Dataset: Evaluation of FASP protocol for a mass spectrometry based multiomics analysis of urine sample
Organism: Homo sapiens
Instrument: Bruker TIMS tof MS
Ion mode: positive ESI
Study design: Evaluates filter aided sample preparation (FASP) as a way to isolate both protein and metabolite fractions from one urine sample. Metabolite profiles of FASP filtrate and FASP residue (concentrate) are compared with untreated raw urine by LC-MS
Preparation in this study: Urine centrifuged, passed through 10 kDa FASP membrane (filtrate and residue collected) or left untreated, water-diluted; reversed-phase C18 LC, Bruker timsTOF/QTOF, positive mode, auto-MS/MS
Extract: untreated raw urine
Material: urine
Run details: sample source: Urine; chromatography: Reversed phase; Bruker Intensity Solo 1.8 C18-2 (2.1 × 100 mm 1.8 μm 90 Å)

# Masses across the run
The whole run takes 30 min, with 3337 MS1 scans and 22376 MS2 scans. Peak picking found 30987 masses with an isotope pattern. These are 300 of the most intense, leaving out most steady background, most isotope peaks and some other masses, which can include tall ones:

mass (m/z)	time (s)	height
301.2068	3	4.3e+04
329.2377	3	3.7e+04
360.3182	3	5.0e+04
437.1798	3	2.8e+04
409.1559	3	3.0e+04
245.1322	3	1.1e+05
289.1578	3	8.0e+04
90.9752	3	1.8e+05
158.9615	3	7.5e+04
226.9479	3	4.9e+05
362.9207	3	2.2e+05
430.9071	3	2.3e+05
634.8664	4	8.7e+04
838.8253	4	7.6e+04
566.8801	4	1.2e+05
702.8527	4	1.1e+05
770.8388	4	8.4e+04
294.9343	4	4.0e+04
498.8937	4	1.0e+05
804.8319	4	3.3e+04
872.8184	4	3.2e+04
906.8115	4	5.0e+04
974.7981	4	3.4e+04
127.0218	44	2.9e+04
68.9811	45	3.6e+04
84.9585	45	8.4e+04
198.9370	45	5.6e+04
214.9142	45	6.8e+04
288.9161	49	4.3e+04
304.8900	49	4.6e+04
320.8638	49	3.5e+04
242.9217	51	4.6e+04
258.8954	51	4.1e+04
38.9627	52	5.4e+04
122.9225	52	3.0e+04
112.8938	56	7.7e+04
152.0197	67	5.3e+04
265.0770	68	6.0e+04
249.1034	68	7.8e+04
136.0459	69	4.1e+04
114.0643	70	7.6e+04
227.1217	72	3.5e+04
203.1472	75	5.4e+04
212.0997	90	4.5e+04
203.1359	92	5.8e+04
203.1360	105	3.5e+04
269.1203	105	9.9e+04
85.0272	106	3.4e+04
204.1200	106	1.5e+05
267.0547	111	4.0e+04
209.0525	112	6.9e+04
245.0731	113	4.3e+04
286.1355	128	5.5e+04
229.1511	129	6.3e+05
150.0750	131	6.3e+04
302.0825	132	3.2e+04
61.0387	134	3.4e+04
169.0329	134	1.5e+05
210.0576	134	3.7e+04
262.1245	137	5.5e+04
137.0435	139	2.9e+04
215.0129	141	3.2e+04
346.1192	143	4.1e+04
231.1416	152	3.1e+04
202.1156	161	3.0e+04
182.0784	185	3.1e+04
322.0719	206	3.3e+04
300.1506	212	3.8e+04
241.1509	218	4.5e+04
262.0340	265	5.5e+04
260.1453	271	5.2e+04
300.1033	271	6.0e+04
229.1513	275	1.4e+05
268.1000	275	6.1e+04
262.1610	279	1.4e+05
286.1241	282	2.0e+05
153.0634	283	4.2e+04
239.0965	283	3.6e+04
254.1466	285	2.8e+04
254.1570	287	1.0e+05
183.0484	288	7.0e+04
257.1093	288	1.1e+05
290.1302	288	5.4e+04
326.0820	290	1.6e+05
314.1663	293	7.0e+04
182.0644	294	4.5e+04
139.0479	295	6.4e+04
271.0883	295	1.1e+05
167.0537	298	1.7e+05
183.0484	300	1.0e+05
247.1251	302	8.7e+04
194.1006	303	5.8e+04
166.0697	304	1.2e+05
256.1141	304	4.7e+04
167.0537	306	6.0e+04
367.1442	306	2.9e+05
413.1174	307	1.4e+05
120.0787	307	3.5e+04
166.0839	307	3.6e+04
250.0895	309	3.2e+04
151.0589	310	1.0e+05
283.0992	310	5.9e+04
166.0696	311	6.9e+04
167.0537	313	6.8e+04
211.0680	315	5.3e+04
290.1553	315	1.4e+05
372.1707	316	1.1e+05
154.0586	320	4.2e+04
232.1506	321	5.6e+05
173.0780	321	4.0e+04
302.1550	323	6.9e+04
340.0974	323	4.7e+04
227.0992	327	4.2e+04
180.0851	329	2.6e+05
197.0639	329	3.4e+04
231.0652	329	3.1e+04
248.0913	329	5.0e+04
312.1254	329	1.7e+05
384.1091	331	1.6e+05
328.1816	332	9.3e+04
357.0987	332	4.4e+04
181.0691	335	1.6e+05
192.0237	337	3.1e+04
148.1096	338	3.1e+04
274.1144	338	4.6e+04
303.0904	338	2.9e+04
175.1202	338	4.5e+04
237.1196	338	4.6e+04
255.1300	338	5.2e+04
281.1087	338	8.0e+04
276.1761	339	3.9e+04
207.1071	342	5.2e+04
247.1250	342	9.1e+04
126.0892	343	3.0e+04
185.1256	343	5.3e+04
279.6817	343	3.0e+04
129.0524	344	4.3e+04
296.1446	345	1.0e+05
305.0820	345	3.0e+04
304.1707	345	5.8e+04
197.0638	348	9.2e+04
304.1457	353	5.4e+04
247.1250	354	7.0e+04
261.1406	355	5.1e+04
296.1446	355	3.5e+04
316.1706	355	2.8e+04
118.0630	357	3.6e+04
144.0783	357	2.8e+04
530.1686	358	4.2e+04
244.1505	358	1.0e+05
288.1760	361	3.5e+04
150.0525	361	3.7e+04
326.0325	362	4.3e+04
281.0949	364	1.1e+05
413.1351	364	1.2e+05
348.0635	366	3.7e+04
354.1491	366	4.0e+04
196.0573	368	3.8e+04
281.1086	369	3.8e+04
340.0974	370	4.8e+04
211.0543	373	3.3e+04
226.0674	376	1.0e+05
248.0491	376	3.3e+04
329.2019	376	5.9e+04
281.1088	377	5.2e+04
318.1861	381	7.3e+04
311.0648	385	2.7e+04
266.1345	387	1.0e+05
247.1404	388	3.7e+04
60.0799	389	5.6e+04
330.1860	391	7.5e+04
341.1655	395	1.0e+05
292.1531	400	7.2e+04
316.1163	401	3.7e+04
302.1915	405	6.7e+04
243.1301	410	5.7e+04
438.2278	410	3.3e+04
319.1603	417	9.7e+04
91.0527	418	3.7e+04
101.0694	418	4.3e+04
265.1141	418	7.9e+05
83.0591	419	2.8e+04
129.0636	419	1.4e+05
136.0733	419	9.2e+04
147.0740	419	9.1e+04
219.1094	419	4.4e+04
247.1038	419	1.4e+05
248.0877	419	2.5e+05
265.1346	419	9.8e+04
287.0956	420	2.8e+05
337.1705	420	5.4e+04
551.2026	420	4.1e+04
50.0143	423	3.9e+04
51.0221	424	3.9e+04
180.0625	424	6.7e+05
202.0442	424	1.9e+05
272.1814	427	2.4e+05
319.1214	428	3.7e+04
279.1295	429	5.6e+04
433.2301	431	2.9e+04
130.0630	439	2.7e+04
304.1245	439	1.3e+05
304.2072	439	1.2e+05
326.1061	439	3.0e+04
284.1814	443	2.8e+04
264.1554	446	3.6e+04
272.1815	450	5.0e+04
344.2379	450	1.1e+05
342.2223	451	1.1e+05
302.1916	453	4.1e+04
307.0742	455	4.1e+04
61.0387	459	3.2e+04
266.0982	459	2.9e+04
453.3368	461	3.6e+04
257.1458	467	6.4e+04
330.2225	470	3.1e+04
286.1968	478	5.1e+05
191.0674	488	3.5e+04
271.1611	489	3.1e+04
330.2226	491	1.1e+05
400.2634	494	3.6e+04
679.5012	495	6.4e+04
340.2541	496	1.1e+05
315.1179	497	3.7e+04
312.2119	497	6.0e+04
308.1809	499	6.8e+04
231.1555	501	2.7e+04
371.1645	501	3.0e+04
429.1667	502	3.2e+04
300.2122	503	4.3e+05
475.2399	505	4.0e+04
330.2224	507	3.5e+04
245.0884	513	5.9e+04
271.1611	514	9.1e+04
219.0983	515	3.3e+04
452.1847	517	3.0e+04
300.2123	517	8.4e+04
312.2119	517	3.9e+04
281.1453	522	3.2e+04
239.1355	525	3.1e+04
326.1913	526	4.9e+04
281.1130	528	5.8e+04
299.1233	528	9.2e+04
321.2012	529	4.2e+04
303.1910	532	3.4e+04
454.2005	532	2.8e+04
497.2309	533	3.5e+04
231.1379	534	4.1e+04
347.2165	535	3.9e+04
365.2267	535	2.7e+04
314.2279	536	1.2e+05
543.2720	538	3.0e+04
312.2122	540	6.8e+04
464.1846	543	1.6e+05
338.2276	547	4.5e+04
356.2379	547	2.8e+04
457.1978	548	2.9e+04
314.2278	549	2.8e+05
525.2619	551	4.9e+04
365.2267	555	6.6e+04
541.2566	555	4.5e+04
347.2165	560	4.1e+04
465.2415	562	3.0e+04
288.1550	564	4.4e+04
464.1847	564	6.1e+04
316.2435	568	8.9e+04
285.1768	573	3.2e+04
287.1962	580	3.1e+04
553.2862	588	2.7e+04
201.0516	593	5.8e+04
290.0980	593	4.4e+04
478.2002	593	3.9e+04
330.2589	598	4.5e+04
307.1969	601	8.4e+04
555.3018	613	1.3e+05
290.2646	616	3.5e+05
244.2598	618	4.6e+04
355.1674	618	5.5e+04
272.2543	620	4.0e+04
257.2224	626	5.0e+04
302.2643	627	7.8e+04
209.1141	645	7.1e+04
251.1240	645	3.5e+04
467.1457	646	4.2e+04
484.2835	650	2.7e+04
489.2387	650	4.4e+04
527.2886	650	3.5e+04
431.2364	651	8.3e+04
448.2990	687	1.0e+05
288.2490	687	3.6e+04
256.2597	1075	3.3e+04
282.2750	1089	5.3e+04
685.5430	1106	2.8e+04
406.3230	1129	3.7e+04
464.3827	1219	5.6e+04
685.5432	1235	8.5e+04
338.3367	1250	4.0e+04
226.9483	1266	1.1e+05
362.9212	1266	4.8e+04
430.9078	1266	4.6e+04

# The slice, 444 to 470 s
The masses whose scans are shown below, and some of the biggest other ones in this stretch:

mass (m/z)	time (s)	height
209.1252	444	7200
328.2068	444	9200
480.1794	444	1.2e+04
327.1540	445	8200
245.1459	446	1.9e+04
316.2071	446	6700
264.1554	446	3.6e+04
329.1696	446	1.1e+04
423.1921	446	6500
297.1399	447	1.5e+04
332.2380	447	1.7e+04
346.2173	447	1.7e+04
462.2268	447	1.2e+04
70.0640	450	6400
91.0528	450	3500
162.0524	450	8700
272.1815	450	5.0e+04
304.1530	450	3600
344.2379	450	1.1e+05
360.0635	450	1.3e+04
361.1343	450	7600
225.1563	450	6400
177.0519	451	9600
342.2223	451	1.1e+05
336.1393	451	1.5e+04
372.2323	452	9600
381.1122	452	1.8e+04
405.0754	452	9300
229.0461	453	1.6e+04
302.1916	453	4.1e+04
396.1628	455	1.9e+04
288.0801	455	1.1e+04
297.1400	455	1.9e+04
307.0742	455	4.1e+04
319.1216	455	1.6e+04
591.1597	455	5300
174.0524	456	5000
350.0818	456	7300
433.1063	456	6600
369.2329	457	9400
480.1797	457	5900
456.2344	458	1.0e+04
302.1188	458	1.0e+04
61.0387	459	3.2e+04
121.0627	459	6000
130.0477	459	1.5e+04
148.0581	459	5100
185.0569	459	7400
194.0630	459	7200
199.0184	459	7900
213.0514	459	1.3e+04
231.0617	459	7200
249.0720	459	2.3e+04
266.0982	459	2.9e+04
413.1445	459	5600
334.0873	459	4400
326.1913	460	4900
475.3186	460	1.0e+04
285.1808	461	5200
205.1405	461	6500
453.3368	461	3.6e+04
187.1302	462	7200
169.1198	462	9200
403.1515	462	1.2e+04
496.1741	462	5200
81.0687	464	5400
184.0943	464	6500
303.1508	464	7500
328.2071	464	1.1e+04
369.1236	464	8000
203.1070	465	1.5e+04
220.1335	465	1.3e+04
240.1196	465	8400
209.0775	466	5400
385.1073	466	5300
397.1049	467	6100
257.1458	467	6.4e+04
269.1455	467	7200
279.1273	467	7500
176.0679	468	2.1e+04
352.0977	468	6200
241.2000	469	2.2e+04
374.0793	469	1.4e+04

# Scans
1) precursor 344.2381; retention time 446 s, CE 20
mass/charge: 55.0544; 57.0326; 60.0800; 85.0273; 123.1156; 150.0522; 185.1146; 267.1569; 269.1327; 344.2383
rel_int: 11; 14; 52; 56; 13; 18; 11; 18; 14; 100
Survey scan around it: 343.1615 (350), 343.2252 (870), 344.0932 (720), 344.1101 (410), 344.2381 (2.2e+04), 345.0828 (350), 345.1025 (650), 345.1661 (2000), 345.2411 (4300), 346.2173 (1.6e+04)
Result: Tentatively the lipid CAR 11:1;O (C18H33NO5, [M+H]+). Confidence 0.65.
Peak formulas, by exact mass: 344.2383 precursor; 267.1569 C15H23O4+; 185.1146 C10H17O3+; 123.1156 C9H15+; 85.0273 C4H5O2+; 60.0800 C3H10N+; 57.0326 C3H5O+; 55.0544 C4H7+

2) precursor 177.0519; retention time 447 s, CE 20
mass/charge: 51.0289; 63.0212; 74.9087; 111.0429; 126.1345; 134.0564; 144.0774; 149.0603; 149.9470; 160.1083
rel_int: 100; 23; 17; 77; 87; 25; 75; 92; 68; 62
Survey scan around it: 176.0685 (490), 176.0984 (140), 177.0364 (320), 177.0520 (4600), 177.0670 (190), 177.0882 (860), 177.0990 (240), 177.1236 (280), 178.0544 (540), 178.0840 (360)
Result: Ion formula probably C10H9O3+. A better scan would help confirm this. Much of the strong signal is not assigned to this ion.

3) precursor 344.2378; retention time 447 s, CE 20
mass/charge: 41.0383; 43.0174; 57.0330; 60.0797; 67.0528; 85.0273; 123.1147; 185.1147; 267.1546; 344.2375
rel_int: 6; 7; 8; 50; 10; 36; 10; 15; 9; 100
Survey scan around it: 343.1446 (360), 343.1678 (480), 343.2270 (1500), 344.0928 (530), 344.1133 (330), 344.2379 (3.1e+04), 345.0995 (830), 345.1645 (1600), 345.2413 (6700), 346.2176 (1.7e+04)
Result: Tentatively the lipid CAR 11:1;O (C18H33NO5, [M+H]+). Confidence 0.66.
Peak formulas, by exact mass: 344.2375 precursor; 267.1546 C15H23O4+; 185.1147 C10H17O3+; 123.1147 C9H15+; 85.0273 C4H5O2+; 67.0528 C5H7+; 60.0797 C3H10N+; 57.0330 C3H5O+; 43.0174 C2H3O+; 41.0383 C3H5+

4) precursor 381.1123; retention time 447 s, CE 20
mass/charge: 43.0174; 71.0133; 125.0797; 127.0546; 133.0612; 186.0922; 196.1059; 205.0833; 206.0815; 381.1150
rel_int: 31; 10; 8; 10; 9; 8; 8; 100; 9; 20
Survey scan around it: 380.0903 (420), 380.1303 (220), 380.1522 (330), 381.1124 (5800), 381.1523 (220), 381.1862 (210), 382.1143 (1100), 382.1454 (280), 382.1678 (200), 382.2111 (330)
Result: Formula candidates: C13H21N2O11+, score 0.20. Precursor loses C6H8O6 to 205.0833. Fragments with one fitting formula: 71.0133 C3H3O2+, 43.0174 C2H3O+.

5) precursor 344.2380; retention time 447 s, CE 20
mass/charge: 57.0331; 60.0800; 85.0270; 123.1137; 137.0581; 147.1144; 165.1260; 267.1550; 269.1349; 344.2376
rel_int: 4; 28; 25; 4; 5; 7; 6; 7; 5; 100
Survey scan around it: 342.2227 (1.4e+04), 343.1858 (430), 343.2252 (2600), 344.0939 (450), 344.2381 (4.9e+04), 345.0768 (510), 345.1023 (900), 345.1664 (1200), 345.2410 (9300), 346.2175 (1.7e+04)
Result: Tentatively the lipid CAR 11:1;O (C18H33NO5, [M+H]+). Confidence 0.64.
Peak formulas, by exact mass: 344.2376 precursor; 267.1550 C15H23O4+; 165.1260 C11H17O+; 147.1144 C11H15+; 137.0581 C8H9O2+; 85.0270 C4H5O2+; 60.0800 C3H10N+; 57.0331 C3H5O+

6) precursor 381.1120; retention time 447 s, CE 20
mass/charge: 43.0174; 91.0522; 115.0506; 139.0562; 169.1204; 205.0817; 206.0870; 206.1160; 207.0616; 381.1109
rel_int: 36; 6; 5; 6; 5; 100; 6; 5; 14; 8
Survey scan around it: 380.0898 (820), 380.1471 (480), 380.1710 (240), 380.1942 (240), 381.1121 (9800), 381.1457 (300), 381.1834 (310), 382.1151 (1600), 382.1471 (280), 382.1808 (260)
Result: Precursor loses C6H8O6 to 205.0817. Fragments with one fitting formula: 43.0174 C2H3O+.

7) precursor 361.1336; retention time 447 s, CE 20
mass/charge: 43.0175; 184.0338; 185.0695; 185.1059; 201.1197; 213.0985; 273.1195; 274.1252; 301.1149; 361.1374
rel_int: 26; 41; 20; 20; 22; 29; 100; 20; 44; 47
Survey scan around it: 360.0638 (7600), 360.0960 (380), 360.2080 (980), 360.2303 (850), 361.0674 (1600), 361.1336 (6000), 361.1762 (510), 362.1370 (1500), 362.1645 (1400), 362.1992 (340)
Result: Formula candidates: C13H21N4O8+, score 0.29; C16H22N2NaO6+, score 0.19. Precursor loses C2H4O2 to 301.1149. Fragments with one fitting formula: 43.0175 C2H3O+.

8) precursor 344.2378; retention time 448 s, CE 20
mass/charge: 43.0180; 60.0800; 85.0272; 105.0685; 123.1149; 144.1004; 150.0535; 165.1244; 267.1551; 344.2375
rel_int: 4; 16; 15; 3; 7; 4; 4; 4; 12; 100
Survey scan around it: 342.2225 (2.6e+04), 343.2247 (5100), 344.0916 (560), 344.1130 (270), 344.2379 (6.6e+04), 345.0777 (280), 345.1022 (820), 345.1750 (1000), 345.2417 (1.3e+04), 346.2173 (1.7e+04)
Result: Tentatively the lipid CAR 11:1;O (C18H33NO5, [M+H]+). Confidence 0.65.
Peak formulas, by exact mass: 344.2375 precursor; 267.1551 C15H23O4+; 150.0535 C8H8NO2+; 144.1004 C7H14NO2+; 123.1149 C9H15+; 105.0685 C8H9+; 85.0272 C4H5O2+; 60.0800 C3H10N+; 43.0180 C2H3O+

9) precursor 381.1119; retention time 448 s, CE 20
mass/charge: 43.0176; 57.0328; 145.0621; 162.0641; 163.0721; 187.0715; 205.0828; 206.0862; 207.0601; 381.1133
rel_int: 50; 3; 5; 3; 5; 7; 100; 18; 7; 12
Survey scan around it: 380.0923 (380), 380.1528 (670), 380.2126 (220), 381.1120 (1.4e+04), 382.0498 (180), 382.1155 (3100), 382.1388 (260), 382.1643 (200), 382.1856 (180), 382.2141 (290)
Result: Ion formula probably C18H21O9+. Confidence 0.68.
Peak formulas, by exact mass: 381.1133 precursor; 205.0828 C12H13O3+; 43.0176 C2H3O+

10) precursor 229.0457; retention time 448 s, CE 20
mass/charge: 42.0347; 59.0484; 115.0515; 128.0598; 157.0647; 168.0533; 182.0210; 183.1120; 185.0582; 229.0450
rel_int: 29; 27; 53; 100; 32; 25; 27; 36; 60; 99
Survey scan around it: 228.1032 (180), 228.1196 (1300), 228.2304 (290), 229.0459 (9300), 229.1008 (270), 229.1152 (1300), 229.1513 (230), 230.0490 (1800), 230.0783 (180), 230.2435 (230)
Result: Ion formula probably C11H10NaO4+. Confidence 0.53.
Peak formulas, by exact mass: 229.0450 precursor; 185.0582 C10H10NaO2+ (CO2 lost); 59.0484 C3H7O+

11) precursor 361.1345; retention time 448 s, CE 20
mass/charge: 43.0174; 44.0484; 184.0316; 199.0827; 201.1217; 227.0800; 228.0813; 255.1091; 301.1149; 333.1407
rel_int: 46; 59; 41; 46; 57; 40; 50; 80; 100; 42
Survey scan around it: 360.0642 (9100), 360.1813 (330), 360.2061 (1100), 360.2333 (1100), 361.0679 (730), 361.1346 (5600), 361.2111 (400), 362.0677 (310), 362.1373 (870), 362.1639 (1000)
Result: Formula candidates: C18H21N2O6+, score 0.22; C13H21N4O8+, score 0.17. Precursor loses CO to 333.1407, C2H4O2 to 301.1149, C6H10O5 to 199.0827. Fragments with one fitting formula: 44.0484 C2H6N+, 43.0174 C2H3O+.

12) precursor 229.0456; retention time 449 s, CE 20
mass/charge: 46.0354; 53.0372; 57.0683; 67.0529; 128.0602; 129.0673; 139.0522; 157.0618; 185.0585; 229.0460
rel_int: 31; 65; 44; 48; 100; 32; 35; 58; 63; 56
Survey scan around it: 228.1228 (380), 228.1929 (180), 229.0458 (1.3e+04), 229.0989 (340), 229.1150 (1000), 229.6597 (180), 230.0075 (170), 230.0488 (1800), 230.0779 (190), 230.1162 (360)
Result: Ion formula probably C13H9O4+. A better scan would help confirm this.

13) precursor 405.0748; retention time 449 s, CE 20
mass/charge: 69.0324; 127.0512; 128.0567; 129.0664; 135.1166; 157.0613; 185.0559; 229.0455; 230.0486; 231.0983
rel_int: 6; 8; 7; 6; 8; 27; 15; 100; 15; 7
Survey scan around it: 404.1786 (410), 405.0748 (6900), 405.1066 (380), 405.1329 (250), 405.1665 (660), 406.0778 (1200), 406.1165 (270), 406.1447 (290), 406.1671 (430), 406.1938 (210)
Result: Ion formula probably C19H17O10+. A better scan would help confirm this. Much of the strong signal is not assigned to this ion.

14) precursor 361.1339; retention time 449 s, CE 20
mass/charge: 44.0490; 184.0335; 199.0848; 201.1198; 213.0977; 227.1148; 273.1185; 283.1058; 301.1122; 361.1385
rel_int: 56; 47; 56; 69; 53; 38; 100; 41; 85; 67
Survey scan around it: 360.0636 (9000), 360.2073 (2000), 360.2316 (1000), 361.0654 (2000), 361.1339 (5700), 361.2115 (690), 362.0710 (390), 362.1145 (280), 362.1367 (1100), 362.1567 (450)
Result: Precursor loses C2H4O2 to 301.1122, C6H10O5 to 199.0848. Fragments with one fitting formula: 44.0490 C2H6N+.

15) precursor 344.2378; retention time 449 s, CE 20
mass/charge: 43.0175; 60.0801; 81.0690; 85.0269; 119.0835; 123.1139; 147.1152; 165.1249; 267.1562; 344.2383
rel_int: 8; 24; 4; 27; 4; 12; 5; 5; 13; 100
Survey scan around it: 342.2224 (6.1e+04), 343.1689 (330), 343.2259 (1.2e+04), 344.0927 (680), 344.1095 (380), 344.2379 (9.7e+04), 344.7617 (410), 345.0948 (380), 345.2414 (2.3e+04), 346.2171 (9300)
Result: Tentatively the lipid CAR 11:1;O (C18H33NO5, [M+H]+). Confidence 0.66.
Peak formulas, by exact mass: 344.2383 precursor; 267.1562 C15H23O4+; 165.1249 C11H17O+; 147.1152 C11H15+; 119.0835 C9H11+; 85.0269 C4H5O2+; 81.0690 C6H9+; 60.0801 C3H10N+; 43.0175 C2H3O+

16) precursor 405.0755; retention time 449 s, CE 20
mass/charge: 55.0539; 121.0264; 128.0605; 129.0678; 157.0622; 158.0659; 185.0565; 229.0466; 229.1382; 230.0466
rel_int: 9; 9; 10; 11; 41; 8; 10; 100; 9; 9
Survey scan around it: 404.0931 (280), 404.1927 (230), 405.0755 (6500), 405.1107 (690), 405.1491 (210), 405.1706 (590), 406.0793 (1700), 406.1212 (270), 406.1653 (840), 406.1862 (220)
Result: C19H17O10+; most likely C19H16O10 as [M+H]+. No structure assigned. A better scan would help confirm this. Confidence 0.74.
Ranked candidates for C19H16O10 [M+H]+: O=C(O)C1OC(Oc2ccc3c(c2)oc(=O)c2cc(O)ccc23)C(O)C(O)C1O 9%; O=C(O)C1OC(Oc2ccc3c(c2)oc(=O)c2ccc(O)cc23)C(O)C(O)C1O 7%; O=C(O)C1OC(Oc2ccc3c(=O)oc4cc(O)ccc4c3c2)C(O)C(O)C1O 7%; urolithin A 8-O-glucuronide, O=C(O)C1OC(Oc2ccc3c(c2)c(=O)oc2cc(O)ccc23)C(O)C(O)C1O 4%; none of these 73%
Peak formulas, by exact mass: 229.0466 C13H9O4+; 157.0622 C11H9O+; 129.0678 C10H9+; 121.0264 C7H5O2+; 55.0539 C4H7+

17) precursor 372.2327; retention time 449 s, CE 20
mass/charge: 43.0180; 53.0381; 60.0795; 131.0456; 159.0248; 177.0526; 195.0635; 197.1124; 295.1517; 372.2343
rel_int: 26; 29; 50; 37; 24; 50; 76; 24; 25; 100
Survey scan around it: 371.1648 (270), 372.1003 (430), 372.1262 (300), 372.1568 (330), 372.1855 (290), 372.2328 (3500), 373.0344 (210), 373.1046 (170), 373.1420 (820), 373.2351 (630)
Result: Fragments with one fitting formula: 60.0795 C3H10N+, 43.0180 C2H3O+.

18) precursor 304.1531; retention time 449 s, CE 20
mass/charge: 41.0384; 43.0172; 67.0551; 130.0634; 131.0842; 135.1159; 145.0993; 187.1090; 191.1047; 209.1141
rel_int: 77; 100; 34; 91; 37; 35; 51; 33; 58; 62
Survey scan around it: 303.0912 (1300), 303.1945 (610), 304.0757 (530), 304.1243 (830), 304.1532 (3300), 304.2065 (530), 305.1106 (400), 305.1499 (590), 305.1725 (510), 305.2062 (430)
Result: Formula candidates: C17H22NO4+, score 0.66; C14H26NO4S+, score 0.21. Under C17H22NO4+: peaks explained: 209.1141 C12H17O3+, 191.1047 C12H15O2+, 187.1090 C13H15O+, 145.0993 C11H13+, 135.1159 C10H15+, 131.0842 C10H11+, 130.0634 C9H8N+, 67.0551 C5H7+, 43.0172 C2H3O+, 41.0384 C3H5+.

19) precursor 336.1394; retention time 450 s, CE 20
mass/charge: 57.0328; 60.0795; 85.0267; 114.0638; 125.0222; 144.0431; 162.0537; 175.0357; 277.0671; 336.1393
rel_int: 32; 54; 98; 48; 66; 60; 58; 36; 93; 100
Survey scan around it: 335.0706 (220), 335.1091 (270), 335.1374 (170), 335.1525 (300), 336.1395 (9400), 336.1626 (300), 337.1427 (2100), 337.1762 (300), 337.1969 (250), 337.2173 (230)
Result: Ion formula probably C17H22NO6+. A better scan would help confirm this. Confidence 0.78.
Peak formulas, by exact mass: 336.1393 precursor; 277.0671 C14H13O6+ (C3H9N lost); 162.0537 C9H8NO2+; 144.0431 C9H6NO+; 125.0222 C6H5O3+; 85.0267 C4H5O2+; 60.0795 C3H10N+; 57.0328 C3H5O+

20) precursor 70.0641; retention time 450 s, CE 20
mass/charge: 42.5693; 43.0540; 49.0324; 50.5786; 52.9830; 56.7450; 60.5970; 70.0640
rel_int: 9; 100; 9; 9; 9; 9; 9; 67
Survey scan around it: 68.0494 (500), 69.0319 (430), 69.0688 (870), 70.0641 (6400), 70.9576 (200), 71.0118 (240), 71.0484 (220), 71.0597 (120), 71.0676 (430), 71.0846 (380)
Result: The ion is C4H8N+. A better scan would help confirm this. Confidence 0.97.
Peak formulas, by exact mass: 70.0640 precursor; 43.0540 C3H7+ (HCN lost)

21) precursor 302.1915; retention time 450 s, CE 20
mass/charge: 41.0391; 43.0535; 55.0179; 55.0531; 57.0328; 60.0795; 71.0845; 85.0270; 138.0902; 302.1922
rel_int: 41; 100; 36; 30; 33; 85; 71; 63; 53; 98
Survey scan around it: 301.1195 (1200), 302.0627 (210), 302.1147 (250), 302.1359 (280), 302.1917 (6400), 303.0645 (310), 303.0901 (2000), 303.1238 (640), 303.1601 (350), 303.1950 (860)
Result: Tentatively the lipid CAR 8:1;O (C15H27NO5, [M+H]+). A better scan would help confirm this. Confidence 0.69.
Peak formulas, by exact mass: 302.1922 precursor; 138.0902 C8H12NO+; 85.0270 C4H5O2+; 71.0845 C5H11+; 60.0795 C3H10N+; 57.0328 C3H5O+; 55.0531 C4H7+; 55.0179 C3H3O+; 43.0535 C3H7+; 41.0391 C3H5+

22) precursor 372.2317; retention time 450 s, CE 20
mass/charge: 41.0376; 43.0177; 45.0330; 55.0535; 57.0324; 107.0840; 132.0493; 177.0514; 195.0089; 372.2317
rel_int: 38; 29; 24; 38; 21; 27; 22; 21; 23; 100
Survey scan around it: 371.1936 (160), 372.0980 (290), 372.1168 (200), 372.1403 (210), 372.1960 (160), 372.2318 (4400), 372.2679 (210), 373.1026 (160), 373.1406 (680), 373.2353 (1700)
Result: Fragments with one fitting formula: 57.0324 C3H5O+, 55.0535 C4H7+, 45.0330 C2H5O+, 43.0177 C2H3O+, 41.0376 C3H5+.

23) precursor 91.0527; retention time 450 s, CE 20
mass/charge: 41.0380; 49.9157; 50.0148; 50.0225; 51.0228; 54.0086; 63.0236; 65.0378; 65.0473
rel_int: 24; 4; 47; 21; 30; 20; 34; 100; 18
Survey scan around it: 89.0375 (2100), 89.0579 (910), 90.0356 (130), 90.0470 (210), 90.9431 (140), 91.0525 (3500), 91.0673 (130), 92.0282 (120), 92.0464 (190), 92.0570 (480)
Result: Formula candidates: C7H7+, score 0.74. Under C7H7+: assigned ions: 65.0378 C5H5+, 63.0236 C5H3+, 51.0228 C4H3+, 41.0380 C3H5+.

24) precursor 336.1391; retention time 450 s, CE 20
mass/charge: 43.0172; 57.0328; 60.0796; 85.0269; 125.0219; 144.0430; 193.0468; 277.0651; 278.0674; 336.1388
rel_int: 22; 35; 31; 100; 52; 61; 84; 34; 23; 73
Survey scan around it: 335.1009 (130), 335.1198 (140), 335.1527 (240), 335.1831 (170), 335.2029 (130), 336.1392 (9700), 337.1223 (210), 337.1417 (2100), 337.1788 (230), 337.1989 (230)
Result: Ion formula probably C17H22NO6+. A better scan would help confirm this. Confidence 0.76.
Peak formulas, by exact mass: 336.1388 precursor; 278.0674 C13H12NO6+ (C4H10 lost); 193.0468 C10H9O4+; 144.0430 C9H6NO+; 125.0219 C6H5O3+; 85.0269 C4H5O2+; 60.0796 C3H10N+; 57.0328 C3H5O+; 43.0172 C2H3O+

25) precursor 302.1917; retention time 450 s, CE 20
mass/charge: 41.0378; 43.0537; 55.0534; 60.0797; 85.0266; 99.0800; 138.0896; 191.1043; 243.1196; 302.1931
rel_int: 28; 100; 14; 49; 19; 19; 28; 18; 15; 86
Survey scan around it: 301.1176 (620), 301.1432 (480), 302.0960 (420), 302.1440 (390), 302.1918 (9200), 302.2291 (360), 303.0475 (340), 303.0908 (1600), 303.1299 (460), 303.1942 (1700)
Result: Tentatively the lipid CAR 8:1;O (C15H27NO5, [M+H]+). A better scan would help confirm this. Confidence 0.70.
Peak formulas, by exact mass: 302.1931 precursor; 243.1196 C12H19O5+ (C3H9N lost); 191.1043 C12H15O2+; 138.0896 C8H12NO+; 99.0800 C6H11O+; 85.0266 C4H5O2+; 60.0797 C3H10N+; 55.0534 C4H7+; 43.0537 C3H7+; 41.0378 C3H5+

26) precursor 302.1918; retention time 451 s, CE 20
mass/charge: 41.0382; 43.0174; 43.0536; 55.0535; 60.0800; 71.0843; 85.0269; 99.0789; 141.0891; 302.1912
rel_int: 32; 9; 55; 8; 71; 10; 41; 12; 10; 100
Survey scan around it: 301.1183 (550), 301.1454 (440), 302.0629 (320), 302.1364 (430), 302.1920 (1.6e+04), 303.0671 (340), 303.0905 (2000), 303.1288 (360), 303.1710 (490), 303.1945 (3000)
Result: Likely the lipid CAR 8:1;O (C15H27NO5, [M+H]+). Confidence 0.72.
Peak formulas, by exact mass: 302.1912 precursor; 141.0891 C8H13O2+; 99.0789 C6H11O+; 85.0269 C4H5O2+; 71.0843 C5H11+; 60.0800 C3H10N+; 55.0535 C4H7+; 43.0536 C3H7+; 43.0174 C2H3O+; 41.0382 C3H5+

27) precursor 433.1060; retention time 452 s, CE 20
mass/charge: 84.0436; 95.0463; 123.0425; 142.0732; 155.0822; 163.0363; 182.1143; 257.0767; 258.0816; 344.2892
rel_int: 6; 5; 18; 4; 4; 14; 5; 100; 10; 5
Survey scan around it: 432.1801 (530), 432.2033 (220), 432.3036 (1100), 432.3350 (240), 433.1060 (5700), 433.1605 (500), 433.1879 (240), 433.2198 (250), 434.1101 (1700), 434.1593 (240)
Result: The ion is C21H21O10+. A better scan would help confirm this. Confidence 0.93.
Peak formulas, by exact mass: 257.0767 C15H13O4+; 163.0363 C9H7O3+; 123.0425 C7H7O2+

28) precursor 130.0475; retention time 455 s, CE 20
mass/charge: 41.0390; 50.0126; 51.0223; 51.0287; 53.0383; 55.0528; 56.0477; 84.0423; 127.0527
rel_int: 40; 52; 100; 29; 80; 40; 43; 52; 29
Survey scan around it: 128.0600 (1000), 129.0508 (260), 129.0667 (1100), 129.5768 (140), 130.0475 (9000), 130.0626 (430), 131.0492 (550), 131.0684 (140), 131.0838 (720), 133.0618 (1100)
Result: C5H8NO3+; most likely C5H7NO3 as [M+H]+. No structure assigned. Confidence 0.95.
Ranked candidates for C5H7NO3 [M+H]+: Pyroglutamic acid, O=C1CCC(C(=O)O)N1 9%; 4-hydroxy-2,3-dihydro-1H-pyrrole-2-carboxylic acid, O=C(O)C1CC(O)=CN1 4%; none of these 87%
Peak formulas, by exact mass: 84.0423 C4H6NO+ (CH2O2 lost); 56.0477 C3H6N+ (C2H2O3 lost); 55.0528 C4H7+ (CHNO3 lost); 53.0383 C4H5+ (CH3NO3 lost); 51.0223 C4H3+ (CH5NO3 lost); 41.0390 C3H5+ (C2H3NO3 lost)

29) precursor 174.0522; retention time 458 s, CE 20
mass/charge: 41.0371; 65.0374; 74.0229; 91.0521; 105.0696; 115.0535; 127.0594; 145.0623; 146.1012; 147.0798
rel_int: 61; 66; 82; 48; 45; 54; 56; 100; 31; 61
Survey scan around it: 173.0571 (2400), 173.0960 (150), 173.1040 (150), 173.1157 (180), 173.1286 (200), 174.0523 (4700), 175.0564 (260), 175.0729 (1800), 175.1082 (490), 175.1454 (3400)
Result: Ion formula probably C10H8NO2+. Possibly formed in the source.

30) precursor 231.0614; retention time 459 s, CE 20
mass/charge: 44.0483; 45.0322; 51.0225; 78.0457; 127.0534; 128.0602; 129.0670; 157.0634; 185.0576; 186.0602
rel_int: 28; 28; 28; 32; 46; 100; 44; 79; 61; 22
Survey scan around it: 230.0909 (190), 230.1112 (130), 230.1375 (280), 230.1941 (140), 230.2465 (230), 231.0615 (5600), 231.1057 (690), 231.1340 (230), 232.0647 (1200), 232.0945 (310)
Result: The ion is C13H11O4+. A better scan would help confirm this. Confidence 0.96.
Ranked candidates for C13H10O4 [M+H]+: CC1(O)COC2=CC(=O)C(=O)c3cccc1c32 11%; Nocardione A, CC1CC2=C(O1)c1cccc(O)c1C(=O)C2=O 11%; Coniochaeton A, Cc1cc(O)c2c(=O)c3c(oc2c1)CCC3=O 5%; none of these 73%
Peak formulas, by exact mass: 185.0576 C12H9O2+ (CH2O2 lost); 157.0634 C11H9O+ (C2H2O3 lost); 127.0534 C10H7+; 51.0225 C4H3+; 45.0322 C2H5O+

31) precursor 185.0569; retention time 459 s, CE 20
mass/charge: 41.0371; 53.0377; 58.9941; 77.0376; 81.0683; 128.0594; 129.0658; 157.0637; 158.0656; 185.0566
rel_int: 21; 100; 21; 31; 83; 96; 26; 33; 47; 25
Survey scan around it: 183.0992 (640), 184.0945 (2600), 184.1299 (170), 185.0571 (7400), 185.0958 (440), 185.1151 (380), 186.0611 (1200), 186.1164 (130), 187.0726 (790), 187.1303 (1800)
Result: Elutes with scan 30, which has this ion among its fragments, so it may be a piece formed before the scan. Going by this scan only: Ion formula probably C12H9O2+. A better scan would help confirm this. Much of the strong signal is not assigned to this ion.

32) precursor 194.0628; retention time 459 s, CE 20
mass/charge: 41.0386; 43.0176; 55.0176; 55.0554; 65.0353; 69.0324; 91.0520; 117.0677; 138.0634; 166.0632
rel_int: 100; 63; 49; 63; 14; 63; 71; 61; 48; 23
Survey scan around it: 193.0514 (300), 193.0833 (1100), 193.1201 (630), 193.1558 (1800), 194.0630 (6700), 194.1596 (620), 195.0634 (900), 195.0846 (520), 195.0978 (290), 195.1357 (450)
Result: Formula only (level 4): C10H11NOS, [M+H]+.
Peak formulas, by exact mass: 117.0677 C9H9+ (CH3NOS lost); 91.0520 C7H7+; 69.0324 C4H5O+; 55.0554 C4H7+; 55.0176 C3H3O+; 43.0176 C2H3O+; 41.0386 C3H5+

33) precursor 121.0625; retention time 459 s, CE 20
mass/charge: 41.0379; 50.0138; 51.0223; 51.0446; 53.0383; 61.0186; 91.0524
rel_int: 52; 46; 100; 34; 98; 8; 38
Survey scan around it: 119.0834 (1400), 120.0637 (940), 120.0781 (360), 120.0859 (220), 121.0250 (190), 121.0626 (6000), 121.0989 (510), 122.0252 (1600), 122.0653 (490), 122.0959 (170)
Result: Precursor loses CH2O to 91.0524. Fragments with one fitting formula: 41.0379 C3H5+.

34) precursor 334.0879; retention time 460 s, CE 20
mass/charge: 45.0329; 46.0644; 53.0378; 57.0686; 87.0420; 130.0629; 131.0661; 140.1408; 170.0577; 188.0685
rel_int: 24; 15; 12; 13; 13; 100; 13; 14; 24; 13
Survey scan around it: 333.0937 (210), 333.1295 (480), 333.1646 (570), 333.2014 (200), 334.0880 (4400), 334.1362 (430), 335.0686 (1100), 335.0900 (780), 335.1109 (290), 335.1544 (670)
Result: Ion formula probably C14H17NNaO7+. Another ion of the same compound would help confirm this. Confidence 0.61.
Peak formulas, by exact mass: 87.0420 C4H7O2+; 57.0686 C4H9+; 46.0644 C2H8N+; 45.0329 C2H5O+

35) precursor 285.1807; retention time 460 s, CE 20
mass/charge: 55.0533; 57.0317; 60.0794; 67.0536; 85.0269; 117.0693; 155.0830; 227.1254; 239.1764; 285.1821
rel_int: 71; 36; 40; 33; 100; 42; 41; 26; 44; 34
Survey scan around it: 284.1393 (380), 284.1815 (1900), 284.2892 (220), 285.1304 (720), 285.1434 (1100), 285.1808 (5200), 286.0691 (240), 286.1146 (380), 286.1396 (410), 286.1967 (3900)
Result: Ion formula probably C19H25O2+. A better scan would help confirm this. Confidence 0.79.
Peak formulas, by exact mass: 285.1821 precursor; 239.1764 C18H23+ (CH2O2 lost); 155.0830 C12H11+; 117.0693 C9H9+; 85.0269 C4H5O2+; 67.0536 C5H7+; 57.0317 C3H5O+; 55.0533 C4H7+

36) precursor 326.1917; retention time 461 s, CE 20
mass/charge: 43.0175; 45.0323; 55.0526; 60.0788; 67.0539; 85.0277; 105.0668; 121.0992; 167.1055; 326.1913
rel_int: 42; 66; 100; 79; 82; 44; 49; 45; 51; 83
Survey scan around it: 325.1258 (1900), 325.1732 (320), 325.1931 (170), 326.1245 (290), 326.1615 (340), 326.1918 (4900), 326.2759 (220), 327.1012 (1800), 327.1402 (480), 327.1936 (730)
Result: Ion formula probably C17H28NO5+. This spectrum alone may not be enough to confirm it. Confidence 0.73.
Peak formulas, by exact mass: 326.1913 precursor; 167.1055 C10H15O2+; 121.0992 C9H13+; 85.0277 C4H5O2+; 67.0539 C5H7+; 60.0788 C3H10N+; 55.0526 C4H7+; 45.0323 C2H5O+; 43.0175 C2H3O+

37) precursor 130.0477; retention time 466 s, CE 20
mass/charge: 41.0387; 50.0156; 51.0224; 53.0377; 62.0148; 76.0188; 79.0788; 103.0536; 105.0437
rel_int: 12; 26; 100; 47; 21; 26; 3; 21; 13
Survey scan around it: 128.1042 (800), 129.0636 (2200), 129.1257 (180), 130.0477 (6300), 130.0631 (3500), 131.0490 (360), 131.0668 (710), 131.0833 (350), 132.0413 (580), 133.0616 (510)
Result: C5H8NO3+; most likely C5H7NO3 as [M+H]+. No structure assigned. Confidence 0.95.
Ranked candidates for C5H7NO3 [M+H]+: Pyroglutamic acid, O=C1CCC(C(=O)O)N1 9%; 4-hydroxy-2,3-dihydro-1H-pyrrole-2-carboxylic acid, O=C(O)C1CC(O)=CN1 4%; none of these 87%
Peak formulas, by exact mass: 53.0377 C4H5+ (CH3NO3 lost); 51.0224 C4H3+ (CH5NO3 lost); 41.0387 C3H5+ (C2H3NO3 lost)

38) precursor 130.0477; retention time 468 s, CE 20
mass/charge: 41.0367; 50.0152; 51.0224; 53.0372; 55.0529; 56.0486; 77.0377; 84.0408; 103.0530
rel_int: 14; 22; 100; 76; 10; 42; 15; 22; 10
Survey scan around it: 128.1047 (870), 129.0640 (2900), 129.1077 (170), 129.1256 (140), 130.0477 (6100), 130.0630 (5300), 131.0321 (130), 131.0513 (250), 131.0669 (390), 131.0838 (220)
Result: C5H8NO3+; most likely C5H7NO3 as [M+H]+. No structure assigned. Confidence 0.99.
Ranked candidates for C5H7NO3 [M+H]+: Pyroglutamic acid, O=C1CCC(C(=O)O)N1 10%; 4-hydroxy-2,3-dihydro-1H-pyrrole-2-carboxylic acid, O=C(O)C1CC(O)=CN1 4%; none of these 86%
Peak formulas, by exact mass: 56.0486 C3H6N+ (C2H2O3 lost); 55.0529 C4H7+ (CHNO3 lost); 53.0372 C4H5+ (CH3NO3 lost); 51.0224 C4H3+ (CH5NO3 lost); 41.0367 C3H5+ (C2H3NO3 lost)

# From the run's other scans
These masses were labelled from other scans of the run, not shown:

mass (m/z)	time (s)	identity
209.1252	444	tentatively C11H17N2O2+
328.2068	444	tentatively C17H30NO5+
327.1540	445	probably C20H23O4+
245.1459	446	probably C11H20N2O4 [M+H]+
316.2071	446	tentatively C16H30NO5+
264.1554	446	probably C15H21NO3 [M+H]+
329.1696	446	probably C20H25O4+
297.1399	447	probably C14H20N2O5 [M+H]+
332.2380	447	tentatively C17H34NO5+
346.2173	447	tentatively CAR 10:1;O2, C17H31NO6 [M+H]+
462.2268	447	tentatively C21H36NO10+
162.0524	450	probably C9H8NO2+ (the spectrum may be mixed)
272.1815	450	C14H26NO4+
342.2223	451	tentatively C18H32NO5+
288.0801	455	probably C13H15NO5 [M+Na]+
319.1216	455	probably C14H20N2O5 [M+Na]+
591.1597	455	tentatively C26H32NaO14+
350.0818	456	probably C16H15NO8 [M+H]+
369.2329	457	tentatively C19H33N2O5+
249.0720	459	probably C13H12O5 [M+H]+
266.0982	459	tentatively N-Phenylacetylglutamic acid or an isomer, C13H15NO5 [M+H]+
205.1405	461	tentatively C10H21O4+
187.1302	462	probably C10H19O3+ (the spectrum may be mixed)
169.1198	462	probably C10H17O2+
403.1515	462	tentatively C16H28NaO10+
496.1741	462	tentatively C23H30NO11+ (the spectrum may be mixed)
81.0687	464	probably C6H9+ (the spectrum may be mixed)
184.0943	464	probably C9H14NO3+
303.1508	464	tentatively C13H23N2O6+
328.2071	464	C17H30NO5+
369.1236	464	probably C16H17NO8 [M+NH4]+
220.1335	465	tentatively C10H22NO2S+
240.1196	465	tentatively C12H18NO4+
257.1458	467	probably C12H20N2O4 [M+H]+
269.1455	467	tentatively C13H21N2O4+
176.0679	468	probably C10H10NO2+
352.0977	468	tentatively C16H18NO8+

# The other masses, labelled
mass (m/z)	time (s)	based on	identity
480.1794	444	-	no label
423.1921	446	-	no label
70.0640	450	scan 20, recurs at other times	probably C4H8N+ (perhaps background, or a peak's tail)
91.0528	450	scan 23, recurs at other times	no label (perhaps background, or a peak's tail)
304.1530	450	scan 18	no label
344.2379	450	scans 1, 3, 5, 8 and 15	tentatively CAR 11:1;O, C18H33NO5 [M+H]+
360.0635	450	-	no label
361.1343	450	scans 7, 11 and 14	no label
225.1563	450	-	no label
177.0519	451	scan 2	tentatively C10H9O3+ (the spectrum may be mixed)
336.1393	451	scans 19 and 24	tentatively C17H22NO6+
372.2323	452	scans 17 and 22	no label
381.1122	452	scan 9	tentatively C18H21O9+
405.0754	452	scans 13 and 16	probably C19H16O10 [M+H]+
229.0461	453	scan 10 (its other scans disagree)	tentatively C11H10NaO4+
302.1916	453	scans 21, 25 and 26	likely CAR 8:1;O, C15H27NO5 [M+H]+
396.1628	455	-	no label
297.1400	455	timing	probably [M+H]+ of the molecule that gives 319.1216 (C14H20N2O5)
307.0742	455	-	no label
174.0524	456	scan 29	tentatively C10H8NO2+
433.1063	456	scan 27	probably C21H21O10+
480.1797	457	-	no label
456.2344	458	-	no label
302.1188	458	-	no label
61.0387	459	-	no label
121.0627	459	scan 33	no label
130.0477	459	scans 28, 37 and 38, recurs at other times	probably C5H7NO3 [M+H]+ (perhaps background, or a peak's tail)
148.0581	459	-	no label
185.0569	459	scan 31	tentatively C12H9O2+ (the spectrum may be mixed)
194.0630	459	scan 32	probably C10H11NOS [M+H]+
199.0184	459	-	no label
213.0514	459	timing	probably [M+H-2H2O]+ of the molecule that gives 249.0720 (C13H12O5)
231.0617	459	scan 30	probably C13H11O4+
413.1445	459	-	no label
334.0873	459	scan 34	tentatively C14H17NNaO7+
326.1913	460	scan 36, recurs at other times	tentatively C17H28NO5+ (perhaps background, or a peak's tail)
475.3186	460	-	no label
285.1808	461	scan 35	tentatively C19H25O2+
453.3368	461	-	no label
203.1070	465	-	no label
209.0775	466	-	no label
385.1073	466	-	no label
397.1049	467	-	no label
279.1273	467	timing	probably [M+Na]+ of the molecule that gives 257.1458 (C12H20N2O4)
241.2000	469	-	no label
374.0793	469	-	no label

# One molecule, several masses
- At 455 s, 2 masses probably come from one molecule, C14H20N2O5: 319.1216 [M+Na]+ and 297.1400 [M+H]+.
- At 459 s, 2 masses probably come from one molecule, C13H12O5: 249.0720 [M+H]+ and 213.0514 [M+H-2H2O]+.
- At 467 s, 2 masses probably come from one molecule, C12H20N2O4: 257.1458 [M+H]+ and 279.1273 [M+Na]+.